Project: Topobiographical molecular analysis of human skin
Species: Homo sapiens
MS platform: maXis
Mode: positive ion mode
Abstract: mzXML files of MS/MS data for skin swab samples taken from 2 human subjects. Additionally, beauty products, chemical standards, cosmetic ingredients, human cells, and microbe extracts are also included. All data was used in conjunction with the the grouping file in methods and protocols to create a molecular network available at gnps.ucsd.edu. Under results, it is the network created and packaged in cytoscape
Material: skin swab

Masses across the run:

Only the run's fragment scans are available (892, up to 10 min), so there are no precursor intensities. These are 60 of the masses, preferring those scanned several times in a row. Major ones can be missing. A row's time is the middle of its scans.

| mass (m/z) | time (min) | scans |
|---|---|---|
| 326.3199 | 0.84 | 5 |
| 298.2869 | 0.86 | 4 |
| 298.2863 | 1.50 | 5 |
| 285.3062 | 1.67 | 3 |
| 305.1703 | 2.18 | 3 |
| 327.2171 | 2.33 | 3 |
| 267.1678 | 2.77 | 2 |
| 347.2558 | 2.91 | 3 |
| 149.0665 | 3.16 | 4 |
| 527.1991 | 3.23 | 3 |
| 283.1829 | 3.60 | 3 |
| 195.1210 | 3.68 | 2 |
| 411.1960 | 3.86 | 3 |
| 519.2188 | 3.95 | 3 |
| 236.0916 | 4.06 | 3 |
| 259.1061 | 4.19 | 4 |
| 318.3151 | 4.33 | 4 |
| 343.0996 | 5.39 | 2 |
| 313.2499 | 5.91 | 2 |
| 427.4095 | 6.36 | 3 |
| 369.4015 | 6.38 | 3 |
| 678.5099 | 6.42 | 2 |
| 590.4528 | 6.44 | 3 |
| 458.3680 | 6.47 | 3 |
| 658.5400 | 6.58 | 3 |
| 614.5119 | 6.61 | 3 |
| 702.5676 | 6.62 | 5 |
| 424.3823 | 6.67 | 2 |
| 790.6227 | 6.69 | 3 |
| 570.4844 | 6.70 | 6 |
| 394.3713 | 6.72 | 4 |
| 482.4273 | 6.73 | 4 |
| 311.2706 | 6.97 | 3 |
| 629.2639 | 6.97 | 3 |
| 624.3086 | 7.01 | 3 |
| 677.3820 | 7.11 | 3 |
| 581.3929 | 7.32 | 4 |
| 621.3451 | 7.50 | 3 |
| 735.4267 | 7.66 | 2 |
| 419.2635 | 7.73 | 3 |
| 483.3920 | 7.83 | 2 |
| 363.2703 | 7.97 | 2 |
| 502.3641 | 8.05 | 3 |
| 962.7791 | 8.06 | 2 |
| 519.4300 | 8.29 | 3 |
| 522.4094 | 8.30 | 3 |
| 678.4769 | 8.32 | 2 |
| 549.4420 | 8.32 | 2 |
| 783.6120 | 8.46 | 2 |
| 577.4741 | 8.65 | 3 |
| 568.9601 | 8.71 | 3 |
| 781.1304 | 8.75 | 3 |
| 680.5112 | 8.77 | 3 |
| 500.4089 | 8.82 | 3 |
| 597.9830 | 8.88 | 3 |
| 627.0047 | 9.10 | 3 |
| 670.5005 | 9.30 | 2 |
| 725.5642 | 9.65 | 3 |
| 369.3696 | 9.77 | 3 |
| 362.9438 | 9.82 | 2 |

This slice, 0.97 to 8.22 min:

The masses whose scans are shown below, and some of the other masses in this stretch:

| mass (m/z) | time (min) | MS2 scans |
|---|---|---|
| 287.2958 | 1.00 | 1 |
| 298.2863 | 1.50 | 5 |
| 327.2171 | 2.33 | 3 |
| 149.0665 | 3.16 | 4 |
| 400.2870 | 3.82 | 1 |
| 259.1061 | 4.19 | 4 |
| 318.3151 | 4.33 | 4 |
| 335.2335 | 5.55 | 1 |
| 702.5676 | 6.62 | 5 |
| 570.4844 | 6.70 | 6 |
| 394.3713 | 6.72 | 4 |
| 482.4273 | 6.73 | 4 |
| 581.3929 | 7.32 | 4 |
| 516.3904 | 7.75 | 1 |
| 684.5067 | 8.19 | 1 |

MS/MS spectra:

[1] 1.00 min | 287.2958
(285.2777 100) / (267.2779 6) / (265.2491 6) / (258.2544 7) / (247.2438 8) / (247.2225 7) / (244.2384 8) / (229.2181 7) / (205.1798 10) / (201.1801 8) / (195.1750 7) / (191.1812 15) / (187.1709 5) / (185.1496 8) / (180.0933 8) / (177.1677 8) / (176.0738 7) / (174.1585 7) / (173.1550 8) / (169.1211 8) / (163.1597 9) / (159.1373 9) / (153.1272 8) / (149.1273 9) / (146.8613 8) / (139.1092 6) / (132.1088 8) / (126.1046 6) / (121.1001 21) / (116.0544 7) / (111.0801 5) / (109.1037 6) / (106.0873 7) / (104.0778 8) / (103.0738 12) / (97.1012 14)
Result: Tentative composition C18H39O2+.

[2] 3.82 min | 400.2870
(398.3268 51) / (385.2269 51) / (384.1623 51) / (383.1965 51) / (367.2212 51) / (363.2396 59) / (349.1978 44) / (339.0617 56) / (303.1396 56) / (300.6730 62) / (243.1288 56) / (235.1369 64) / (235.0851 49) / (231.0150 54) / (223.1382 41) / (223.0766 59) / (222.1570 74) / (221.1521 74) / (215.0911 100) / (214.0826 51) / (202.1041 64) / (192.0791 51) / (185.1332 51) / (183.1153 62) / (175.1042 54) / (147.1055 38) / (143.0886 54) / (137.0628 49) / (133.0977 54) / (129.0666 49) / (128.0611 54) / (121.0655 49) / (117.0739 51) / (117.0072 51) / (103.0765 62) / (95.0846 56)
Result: Tentative composition C18H42NO8+. This scan alone may not settle the call.

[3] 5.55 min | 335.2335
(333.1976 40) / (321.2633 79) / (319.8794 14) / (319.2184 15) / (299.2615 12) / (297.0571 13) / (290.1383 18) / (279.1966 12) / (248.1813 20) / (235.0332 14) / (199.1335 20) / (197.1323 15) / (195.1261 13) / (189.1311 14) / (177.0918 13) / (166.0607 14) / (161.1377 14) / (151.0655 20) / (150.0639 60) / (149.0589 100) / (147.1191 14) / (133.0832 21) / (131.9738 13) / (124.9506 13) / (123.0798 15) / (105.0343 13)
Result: Tentative composition C19H31N2O3+.

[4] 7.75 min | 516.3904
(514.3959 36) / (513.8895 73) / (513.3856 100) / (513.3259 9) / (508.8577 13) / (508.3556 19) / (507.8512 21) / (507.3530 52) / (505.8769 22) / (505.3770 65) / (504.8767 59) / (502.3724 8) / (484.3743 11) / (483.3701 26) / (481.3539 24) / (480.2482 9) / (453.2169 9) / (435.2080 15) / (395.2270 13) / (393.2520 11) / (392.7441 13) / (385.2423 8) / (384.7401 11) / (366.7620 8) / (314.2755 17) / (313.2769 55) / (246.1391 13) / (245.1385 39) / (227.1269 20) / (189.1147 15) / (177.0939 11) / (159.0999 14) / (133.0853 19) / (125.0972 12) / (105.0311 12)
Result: Tentative composition C26H55NNaO7+. Another ion of the same compound would help confirm this. Some main peaks are unassigned, so the spectrum may be mixed.

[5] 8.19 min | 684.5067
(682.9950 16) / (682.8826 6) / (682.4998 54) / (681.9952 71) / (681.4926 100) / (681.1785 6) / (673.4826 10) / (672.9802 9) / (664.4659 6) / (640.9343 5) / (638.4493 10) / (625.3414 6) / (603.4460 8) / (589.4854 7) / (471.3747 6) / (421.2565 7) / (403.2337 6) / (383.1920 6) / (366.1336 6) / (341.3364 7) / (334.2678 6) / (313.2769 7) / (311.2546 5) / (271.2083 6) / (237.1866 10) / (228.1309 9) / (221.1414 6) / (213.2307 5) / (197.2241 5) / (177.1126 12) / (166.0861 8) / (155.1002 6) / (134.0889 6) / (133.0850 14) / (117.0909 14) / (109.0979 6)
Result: Tentative composition C38H70NO9+. Another ion of the same compound would help confirm this. Some main peaks are unassigned, so the spectrum may be mixed.

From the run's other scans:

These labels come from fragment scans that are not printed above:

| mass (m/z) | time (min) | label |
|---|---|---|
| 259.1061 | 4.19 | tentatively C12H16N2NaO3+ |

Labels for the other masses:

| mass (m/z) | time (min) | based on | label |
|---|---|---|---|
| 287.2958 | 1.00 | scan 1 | tentatively C18H39O2+ |
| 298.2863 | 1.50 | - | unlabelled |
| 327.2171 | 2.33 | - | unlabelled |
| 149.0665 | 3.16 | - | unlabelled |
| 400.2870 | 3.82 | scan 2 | tentatively C18H42NO8+ |
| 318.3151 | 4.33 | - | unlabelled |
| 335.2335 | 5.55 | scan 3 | tentatively C19H31N2O3+ |
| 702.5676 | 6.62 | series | likely an ethoxylated polymer, in a series with steps of C2H4O |
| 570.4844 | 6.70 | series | likely an ethoxylated polymer, in a series with steps of C2H4O |
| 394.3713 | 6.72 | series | likely an ethoxylated polymer, in a series with steps of C2H4O |
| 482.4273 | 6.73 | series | likely an ethoxylated polymer, in a series with steps of C2H4O |
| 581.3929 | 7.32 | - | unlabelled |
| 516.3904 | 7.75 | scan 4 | tentatively C26H55NNaO7+ (the spectrum may be mixed) |
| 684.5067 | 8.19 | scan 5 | tentatively C38H70NO9+ (the spectrum may be mixed) |